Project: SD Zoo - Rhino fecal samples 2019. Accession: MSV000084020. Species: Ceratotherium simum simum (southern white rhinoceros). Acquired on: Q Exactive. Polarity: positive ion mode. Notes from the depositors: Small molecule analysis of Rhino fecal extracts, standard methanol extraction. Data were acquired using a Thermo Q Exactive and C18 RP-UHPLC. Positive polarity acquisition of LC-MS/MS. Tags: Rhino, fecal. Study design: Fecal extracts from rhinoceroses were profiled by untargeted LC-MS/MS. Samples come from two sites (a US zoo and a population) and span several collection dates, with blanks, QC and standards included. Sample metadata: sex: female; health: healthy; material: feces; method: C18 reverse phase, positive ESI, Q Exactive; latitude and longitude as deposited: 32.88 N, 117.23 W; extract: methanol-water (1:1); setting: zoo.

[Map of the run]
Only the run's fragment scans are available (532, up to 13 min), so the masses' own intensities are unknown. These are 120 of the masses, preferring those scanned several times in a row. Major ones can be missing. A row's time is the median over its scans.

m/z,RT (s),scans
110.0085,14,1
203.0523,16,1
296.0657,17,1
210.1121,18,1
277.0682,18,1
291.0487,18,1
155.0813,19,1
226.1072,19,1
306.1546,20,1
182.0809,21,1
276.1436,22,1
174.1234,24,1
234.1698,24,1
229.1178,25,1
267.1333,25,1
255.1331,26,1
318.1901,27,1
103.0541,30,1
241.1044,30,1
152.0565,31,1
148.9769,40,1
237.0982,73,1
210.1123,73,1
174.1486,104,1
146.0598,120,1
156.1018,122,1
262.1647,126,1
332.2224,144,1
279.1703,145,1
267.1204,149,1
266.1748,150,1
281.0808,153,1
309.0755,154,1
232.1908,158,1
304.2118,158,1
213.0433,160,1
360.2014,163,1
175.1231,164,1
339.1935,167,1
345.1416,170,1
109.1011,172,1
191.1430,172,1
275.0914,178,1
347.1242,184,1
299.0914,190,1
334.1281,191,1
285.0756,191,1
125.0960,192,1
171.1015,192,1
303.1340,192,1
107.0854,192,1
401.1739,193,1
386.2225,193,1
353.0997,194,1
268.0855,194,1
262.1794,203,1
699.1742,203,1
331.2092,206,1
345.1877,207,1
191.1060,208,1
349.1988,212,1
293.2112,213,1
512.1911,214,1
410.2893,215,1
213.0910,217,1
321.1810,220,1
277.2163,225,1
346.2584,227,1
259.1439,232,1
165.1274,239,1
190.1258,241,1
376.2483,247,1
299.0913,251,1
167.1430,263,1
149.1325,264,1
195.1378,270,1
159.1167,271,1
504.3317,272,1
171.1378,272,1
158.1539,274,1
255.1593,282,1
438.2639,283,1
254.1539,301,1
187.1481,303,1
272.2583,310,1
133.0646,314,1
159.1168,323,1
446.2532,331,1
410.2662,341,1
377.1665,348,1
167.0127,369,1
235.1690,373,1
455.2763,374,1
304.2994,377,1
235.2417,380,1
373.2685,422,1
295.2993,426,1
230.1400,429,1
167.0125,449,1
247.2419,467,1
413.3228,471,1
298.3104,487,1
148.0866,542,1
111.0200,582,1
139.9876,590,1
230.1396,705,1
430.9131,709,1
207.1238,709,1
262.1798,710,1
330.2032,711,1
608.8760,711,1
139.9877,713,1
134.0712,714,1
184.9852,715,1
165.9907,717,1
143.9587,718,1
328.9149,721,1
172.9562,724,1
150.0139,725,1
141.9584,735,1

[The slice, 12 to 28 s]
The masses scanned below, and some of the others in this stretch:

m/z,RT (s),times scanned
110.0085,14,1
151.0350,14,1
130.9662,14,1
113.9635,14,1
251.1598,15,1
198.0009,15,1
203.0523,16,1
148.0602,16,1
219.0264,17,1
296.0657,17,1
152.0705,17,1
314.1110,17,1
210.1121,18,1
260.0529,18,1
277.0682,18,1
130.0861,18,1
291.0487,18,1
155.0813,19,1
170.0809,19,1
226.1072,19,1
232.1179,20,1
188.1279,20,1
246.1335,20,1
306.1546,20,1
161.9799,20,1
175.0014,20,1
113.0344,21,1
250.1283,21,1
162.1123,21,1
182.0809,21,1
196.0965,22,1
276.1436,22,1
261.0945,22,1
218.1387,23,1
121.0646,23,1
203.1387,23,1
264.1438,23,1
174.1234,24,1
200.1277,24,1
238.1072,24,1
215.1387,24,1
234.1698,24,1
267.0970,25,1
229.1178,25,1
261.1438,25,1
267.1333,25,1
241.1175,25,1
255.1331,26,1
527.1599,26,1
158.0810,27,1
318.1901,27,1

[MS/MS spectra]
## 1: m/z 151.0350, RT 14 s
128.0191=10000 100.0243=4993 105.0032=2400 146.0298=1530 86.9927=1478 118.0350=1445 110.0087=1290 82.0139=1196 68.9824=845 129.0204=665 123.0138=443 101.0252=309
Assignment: Probably not a sample metabolite as such: magnesium adduct ion, MgC5H7N2O2+. (p = 0.79)

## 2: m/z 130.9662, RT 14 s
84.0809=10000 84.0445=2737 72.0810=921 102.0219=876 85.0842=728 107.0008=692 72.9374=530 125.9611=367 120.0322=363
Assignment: Probably not a sample metabolite as such: iron adduct ion, FeC2H5NO2+. This scan alone may not settle the call. (p = 0.95)

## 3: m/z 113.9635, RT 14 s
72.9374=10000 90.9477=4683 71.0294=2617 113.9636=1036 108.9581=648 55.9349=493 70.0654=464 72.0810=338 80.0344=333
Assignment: Probably not a sample metabolite as such: iron adduct ion, FeC2H4NO+. (p = 0.97)

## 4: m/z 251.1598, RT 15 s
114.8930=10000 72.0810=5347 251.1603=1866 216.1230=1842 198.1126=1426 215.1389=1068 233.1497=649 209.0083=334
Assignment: C10H23N2O5+; most likely C10H22N2O5 as [M+H]+. No structure assigned.

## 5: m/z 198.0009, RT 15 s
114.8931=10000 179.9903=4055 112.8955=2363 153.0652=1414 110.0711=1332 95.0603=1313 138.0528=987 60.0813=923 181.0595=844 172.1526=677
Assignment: Tentative composition C5H5NNaO6+. This scan alone may not settle the call. Some main peaks are unassigned, so the spectrum may be mixed.

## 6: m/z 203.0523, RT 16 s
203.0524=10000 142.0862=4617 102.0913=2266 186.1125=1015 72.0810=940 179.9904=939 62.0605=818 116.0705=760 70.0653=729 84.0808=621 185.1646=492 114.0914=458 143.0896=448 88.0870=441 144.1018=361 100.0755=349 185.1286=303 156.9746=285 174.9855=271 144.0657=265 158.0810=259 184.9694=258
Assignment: No confident formula. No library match.

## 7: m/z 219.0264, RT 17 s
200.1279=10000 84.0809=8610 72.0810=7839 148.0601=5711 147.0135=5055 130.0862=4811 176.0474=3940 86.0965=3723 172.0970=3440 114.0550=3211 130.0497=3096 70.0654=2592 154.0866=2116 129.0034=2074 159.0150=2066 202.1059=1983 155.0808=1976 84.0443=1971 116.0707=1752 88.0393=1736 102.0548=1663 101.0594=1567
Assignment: By mass alone: 130.0497 C5H8NO3+, 114.0550 C5H8NO2+, 102.0548 C4H8NO2+, 88.0393 C3H6NO2+, 84.0443 C4H6NO+, 70.0654 C4H8N+. Possible markers: 84.0443 (glutamate or glutamine fragment), 70.0654 (proline immonium). No confident formula. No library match.

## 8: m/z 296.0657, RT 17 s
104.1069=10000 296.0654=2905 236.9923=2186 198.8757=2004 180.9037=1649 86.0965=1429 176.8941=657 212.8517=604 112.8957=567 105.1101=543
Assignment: Likely Glycero-3-phosphocholine, C[N+](C)(C)CCOP(=O)([O-])OCC(O)CO (C8H20NO6P, [M+K]+). (p = 0.89). Likely class: Glycerophospholipids. This scan alone may not settle the call.
Chance of each structure for C8H20NO6P [M+K]+:
- 89% Glycero-3-phosphocholine, C[N+](C)(C)CCOP(=O)([O-])OCC(O)CO
- 11% other
Peaks:
- m/z 296.0654 C8H20KNO6P+ (precursor)
- m/z 236.9923 C5H11KO6P+ (loss of C3H9N)
- m/z 104.1069 C5H14NO+ choline
- m/z 86.0965 C5H12N+

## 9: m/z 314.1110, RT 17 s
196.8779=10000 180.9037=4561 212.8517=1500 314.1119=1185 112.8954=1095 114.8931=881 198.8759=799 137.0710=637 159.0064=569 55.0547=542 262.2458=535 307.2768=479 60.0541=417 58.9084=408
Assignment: By mass alone: 137.0710 C7H9N2O+, 55.0547 C4H7+. No confident formula. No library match.

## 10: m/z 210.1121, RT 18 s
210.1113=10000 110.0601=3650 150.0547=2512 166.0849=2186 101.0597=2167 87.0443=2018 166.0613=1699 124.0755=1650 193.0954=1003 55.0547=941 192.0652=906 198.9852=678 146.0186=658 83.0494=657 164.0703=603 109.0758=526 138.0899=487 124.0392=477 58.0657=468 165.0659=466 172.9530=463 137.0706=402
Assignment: C11H16NO3+; most likely C11H15NO3 as [M+H]+. No structure assigned. (p = 0.78).
Peaks:
- m/z 210.1113 C11H16NO3+ (precursor)
- m/z 164.0703 C9H10NO2+ (loss of C2H6O)
- m/z 150.0547 C8H8NO2+ (loss of C3H8O)
- m/z 124.0755 C7H10NO+ (loss of C4H6O2)
- m/z 124.0392 C6H6NO2+ (loss of C5H10O)
- m/z 110.0601 C6H8NO+
- m/z 101.0597 C5H9O2+
- m/z 87.0443 C4H7O2+
- m/z 83.0494 C5H7O+
- m/z 58.0657 C3H8N+
- m/z 55.0547 C4H7+

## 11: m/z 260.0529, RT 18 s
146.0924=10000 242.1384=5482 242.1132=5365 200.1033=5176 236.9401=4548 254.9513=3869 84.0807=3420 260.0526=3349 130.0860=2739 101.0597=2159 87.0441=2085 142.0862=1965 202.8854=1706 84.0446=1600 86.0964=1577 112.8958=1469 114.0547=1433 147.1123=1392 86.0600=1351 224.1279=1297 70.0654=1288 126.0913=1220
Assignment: Tentative composition C6H15NO8P+. This spectrum alone may not be enough to confirm it.

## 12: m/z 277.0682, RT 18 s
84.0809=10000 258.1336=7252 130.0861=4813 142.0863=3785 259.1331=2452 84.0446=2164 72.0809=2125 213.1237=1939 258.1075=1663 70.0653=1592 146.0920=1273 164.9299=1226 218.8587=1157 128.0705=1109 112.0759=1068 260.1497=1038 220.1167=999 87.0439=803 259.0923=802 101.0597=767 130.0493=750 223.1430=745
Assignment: By mass alone: 146.0920 C5H12N3O2+, 142.0863 C7H12NO2+, 130.0861 C6H12NO2+, 130.0493 C5H8NO3+, 128.0705 C6H10NO2+, 112.0759 C6H10NO+, 101.0597 C5H9O2+, 87.0439 C4H7O2+, 84.0809 C5H10N+, 84.0446 C4H6NO+, 72.0809 C4H10N+, 70.0653 C4H8N+. Possible markers: 84.0809 (lysine or pipecolate immonium), 84.0446 (glutamate or glutamine fragment), 70.0653 (proline immonium). No confident formula. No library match.

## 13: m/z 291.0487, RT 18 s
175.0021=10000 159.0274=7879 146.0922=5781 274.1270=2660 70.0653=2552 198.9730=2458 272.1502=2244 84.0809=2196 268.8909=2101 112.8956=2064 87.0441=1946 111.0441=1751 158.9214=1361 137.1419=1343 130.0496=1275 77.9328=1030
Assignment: Tentatively Deoxyinosine, O=c1[nH]cnc2c1ncn2C1CC(O)C(CO)O1 (C10H12N4O4, [M+K]+). (p = 0.64).
Chance of each structure for C10H12N4O4 [M+K]+:
- 64% Deoxyinosine, O=c1[nH]cnc2c1ncn2C1CC(O)C(CO)O1
- 36% other
Peaks:
- m/z 130.0496 C5H8NO3+
- m/z 111.0441 C6H7O2+
- m/z 87.0441 C4H7O2+
- m/z 84.0809 C5H10N+
- m/z 70.0653 C4H8N+

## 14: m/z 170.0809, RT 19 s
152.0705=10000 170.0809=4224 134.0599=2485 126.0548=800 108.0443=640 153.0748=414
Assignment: Likely pyridoxine, Cc1ncc(CO)c(CO)c1O (C8H11NO3, [M+H]+). (p = 0.80). Likely class: Pyridines and derivatives.
Chance of each structure for C8H11NO3 [M+H]+:
- 80% pyridoxine, Cc1ncc(CO)c(CO)c1O
- 20% other
Peaks:
- m/z 170.0809 C8H12NO3+ (precursor)
- m/z 152.0705 C8H10NO2+ (loss of H2O)
- m/z 134.0599 C8H8NO+ (loss of 2 H2O)
- m/z 126.0548 C6H8NO2+ (loss of C2H4O)
- m/z 108.0443 C6H6NO+ (loss of C2H6O2)

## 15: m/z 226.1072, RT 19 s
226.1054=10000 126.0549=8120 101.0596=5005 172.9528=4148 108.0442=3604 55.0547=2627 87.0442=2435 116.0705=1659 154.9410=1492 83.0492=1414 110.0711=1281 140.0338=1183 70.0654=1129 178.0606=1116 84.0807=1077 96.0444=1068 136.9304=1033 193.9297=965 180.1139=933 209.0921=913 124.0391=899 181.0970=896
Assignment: By mass alone: 140.0338 C6H6NO3+, 126.0549 C6H8NO2+, 124.0391 C6H6NO2+, 116.0705 C5H10NO2+, 110.0711 C5H8N3+, 108.0442 C6H6NO+, 101.0596 C5H9O2+, 96.0444 C5H6NO+, 87.0442 C4H7O2+, 84.0807 C5H10N+, 83.0492 C5H7O+, 70.0654 C4H8N+, 55.0547 C4H7+. Possible markers: 110.0711 (histidine immonium). No confident formula. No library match.

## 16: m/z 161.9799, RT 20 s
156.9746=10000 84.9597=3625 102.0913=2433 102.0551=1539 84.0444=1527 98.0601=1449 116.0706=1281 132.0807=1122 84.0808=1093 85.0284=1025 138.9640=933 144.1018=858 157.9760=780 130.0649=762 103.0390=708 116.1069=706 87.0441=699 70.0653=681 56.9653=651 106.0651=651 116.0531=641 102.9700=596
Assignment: No confident formula. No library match.

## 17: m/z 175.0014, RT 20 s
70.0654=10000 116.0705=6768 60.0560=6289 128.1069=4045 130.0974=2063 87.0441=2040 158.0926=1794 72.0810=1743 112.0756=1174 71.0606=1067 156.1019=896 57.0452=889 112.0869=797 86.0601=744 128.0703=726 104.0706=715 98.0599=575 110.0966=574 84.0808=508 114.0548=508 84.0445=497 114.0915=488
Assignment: No confident formula. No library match.

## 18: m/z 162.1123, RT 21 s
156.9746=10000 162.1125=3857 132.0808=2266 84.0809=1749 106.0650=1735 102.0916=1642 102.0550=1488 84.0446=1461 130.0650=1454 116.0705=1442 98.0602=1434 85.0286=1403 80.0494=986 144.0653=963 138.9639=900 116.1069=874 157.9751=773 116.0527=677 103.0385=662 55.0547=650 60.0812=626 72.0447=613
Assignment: Composition C7H16NO3+; not identified further.

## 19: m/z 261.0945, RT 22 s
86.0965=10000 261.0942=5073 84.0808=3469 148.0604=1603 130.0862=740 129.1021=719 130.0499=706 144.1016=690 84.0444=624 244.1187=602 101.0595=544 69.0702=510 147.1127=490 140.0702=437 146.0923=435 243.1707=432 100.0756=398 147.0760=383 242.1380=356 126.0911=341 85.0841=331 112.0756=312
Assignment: By mass alone: 130.0862 C6H12NO2+, 130.0499 C5H8NO3+, 129.1021 C6H13N2O+, 101.0595 C5H9O2+, 86.0965 C5H12N+, 84.0808 C5H10N+, 84.0444 C4H6NO+, 69.0702 C5H9+. Possible markers: 86.0965 (leucine or isoleucine immonium), 84.0808 (lysine or pipecolate immonium). No confident formula. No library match.

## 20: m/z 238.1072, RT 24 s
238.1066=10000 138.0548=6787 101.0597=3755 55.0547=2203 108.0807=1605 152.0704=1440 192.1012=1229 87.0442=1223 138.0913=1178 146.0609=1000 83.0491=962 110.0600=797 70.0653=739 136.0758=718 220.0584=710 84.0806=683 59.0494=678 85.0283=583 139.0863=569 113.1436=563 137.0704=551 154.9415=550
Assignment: C12H16NO4+; most likely C12H15NO4 as [M+H]+. No structure assigned. (p = 0.81).
Peaks:
- m/z 238.1066 C12H16NO4+ (precursor)
- m/z 192.1012 C11H14NO2+ (loss of CH2O2)
- m/z 152.0704 C8H10NO2+ (loss of C4H6O2)
- m/z 146.0609 C9H8NO+ (loss of C3H8O3)
- m/z 138.0913 C8H12NO+
- m/z 138.0548 C7H8NO2+
- m/z 136.0758 C8H10NO+
- m/z 110.0600 C6H8NO+
- m/z 108.0807 C7H10N+
- m/z 101.0597 C5H9O2+
- m/z 87.0442 C4H7O2+
- m/z 85.0283 C4H5O2+
- m/z 84.0806 C5H10N+
- m/z 83.0491 C5H7O+
- m/z 70.0653 C4H8N+
- m/z 59.0494 C3H7O+
- m/z 55.0547 C4H7+

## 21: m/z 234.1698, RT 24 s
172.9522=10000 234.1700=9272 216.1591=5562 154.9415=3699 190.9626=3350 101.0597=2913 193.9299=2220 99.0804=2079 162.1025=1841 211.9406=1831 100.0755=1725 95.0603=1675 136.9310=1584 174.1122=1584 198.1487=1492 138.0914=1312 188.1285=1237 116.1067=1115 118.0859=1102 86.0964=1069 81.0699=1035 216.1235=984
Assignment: C11H24NO4+; most likely C11H23NO4 as [M+H]+. No structure assigned.

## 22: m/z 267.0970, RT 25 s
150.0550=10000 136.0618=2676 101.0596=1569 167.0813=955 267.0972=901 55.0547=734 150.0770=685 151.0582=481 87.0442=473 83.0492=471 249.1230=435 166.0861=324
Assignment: By mass alone: 167.0813 C8H11N2O2+, 150.0770 C6H8N5+, 136.0618 C5H6N5+, 101.0596 C5H9O2+, 55.0547 C4H7+. Possible markers: 136.0618 (protonated adenine). Ranked ion formulas (unconfirmed): C12H15N2O5+, score 0.13. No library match.

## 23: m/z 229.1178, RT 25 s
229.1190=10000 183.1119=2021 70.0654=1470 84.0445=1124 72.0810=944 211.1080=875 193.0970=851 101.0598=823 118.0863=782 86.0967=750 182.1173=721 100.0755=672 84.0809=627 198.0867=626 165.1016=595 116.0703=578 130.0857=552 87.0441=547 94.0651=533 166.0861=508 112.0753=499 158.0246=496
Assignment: C10H17N2O4+; most likely C10H16N2O4 as [M+H]+. No structure assigned. (p = 0.76). Likely class: Carboxylic acids and derivatives.
Chance of each structure for C10H16N2O4 [M+H]+:
- 23% Pyroglutamylvaline, CC(C)C(NC(=O)C1CCC(=O)N1)C(=O)O
- 77% other
Peaks:
- m/z 229.1190 C10H17N2O4+ (precursor)
- m/z 211.1080 C10H15N2O3+ (loss of H2O)
- m/z 193.0970 C10H13N2O2+ (loss of 2 H2O)
- m/z 183.1119 C9H15N2O2+ (loss of CH2O2)
- m/z 166.0861 C9H12NO2+ (loss of CH5NO2)
- m/z 165.1016 C9H13N2O+ (loss of CH2O2 + H2O)
- m/z 130.0857 C6H12NO2+ (loss of C4H5NO2)
- m/z 118.0863 C5H12NO2+
- m/z 116.0703 C5H10NO2+
- m/z 112.0753 C6H10NO+
- m/z 101.0598 C5H9O2+
- m/z 100.0755 C5H10NO+
- m/z 94.0651 C6H8N+
- m/z 87.0441 C4H7O2+
- m/z 86.0967 C5H12N+
- m/z 84.0809 C5H10N+
- m/z 84.0445 C4H6NO+
- m/z 72.0810 C4H10N+
- m/z 70.0654 C4H8N+

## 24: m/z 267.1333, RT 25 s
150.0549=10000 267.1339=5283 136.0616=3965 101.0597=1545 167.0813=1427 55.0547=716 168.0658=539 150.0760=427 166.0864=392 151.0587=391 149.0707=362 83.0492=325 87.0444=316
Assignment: Tentative composition C13H19N2O4+. This spectrum alone may not be enough to confirm it. (p = 0.56).
Chance of each structure for C13H18N2O4 [M+H]+:
- 13% 2-(4-aminobutanoylamino)-3-(4-hydroxyphenyl)propanoic acid, NCCCC(=O)NC(Cc1ccc(O)cc1)C(=O)O
- 4% CC(CC(N)=O)NC(Cc1ccc(O)cc1)C(=O)O
- 83% other
Peaks:
- m/z 267.1339 C13H19N2O4+ (precursor)
- m/z 168.0658 C8H10NO3+ (loss of C5H9NO)
- m/z 167.0813 C8H11N2O2+
- m/z 150.0760 C5H12NO4+
- m/z 150.0549 C8H8NO2+
- m/z 101.0597 C5H9O2+
- m/z 55.0547 C4H7+

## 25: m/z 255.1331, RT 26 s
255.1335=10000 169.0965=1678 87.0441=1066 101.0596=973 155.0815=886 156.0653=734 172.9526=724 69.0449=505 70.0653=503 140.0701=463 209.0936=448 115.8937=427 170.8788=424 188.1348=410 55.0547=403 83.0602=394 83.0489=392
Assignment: Composition C12H19N2O4+; not identified further. This scan alone may not settle the call. (p = 0.94).
Peaks:
- m/z 255.1335 C12H19N2O4+ (precursor)
- m/z 169.0965 C8H13N2O2+ (loss of C4H6O2)
- m/z 156.0653 C7H10NO3+ (loss of C5H9NO)
- m/z 155.0815 C7H11N2O2+
- m/z 140.0701 C7H10NO2+
- m/z 101.0596 C5H9O2+
- m/z 87.0441 C4H7O2+
- m/z 83.0602 C4H7N2+
- m/z 83.0489 C5H7O+
- m/z 70.0653 C4H8N+
- m/z 69.0449 C3H5N2+
- m/z 55.0547 C4H7+

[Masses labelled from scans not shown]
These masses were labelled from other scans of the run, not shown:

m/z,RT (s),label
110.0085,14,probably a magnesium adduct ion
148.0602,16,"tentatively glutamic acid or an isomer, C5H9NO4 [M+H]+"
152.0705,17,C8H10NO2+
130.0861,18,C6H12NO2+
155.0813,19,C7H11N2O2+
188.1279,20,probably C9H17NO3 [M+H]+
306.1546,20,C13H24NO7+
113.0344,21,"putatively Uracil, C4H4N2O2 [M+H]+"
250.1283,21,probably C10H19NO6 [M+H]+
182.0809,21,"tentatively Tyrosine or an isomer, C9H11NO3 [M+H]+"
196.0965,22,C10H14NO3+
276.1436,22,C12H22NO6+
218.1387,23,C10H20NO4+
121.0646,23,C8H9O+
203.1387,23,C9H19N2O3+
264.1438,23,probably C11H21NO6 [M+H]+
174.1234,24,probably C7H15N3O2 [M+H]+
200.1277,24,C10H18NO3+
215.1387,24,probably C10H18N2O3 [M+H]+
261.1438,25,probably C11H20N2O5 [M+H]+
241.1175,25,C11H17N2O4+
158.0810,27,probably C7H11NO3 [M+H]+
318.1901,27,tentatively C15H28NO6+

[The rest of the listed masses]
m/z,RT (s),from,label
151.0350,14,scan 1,probably a magnesium adduct ion
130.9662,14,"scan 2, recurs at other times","probably an iron adduct ion (perhaps background, or a peak's tail)"
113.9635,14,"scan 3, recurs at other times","probably an iron adduct ion (perhaps background, or a peak's tail)"
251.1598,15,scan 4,probably C10H22N2O5 [M+H]+
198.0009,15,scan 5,tentatively C5H5NNaO6+ (the spectrum may be mixed)
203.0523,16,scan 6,unlabelled
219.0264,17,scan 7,unlabelled
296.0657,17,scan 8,"likely Glycero-3-phosphocholine, C8H20NO6P [M+K]+"
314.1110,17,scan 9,unlabelled
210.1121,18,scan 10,probably C11H15NO3 [M+H]+
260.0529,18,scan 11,tentatively C6H15NO8P+
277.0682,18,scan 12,unlabelled
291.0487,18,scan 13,"tentatively Deoxyinosine, C10H12N4O4 [M+K]+"
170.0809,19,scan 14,"likely pyridoxine, C8H11NO3 [M+H]+"
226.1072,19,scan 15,unlabelled
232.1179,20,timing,probably [M+H-H2O]+ of the molecule that gives 250.1283 (C10H19NO6)
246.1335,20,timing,probably [M+H-H2O]+ of the molecule that gives 264.1438 (C11H21NO6)
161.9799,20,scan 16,unlabelled
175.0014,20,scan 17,unlabelled
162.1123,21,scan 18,probably C7H16NO3+
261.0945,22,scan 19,unlabelled
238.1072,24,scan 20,probably C12H15NO4 [M+H]+
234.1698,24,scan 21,probably C11H23NO4 [M+H]+
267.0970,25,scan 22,unlabelled
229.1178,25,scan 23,probably C10H16N2O4 [M+H]+
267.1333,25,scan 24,tentatively C13H19N2O4+
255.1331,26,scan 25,probably C12H19N2O4+
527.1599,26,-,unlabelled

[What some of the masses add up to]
- At 21 s, 2 masses probably come from one molecule, C10H19NO6: 250.1283 [M+H]+ and 232.1179 [M+H-H2O]+.
- At 23 s, 2 masses probably come from one molecule, C11H21NO6: 264.1438 [M+H]+ and 246.1335 [M+H-H2O]+.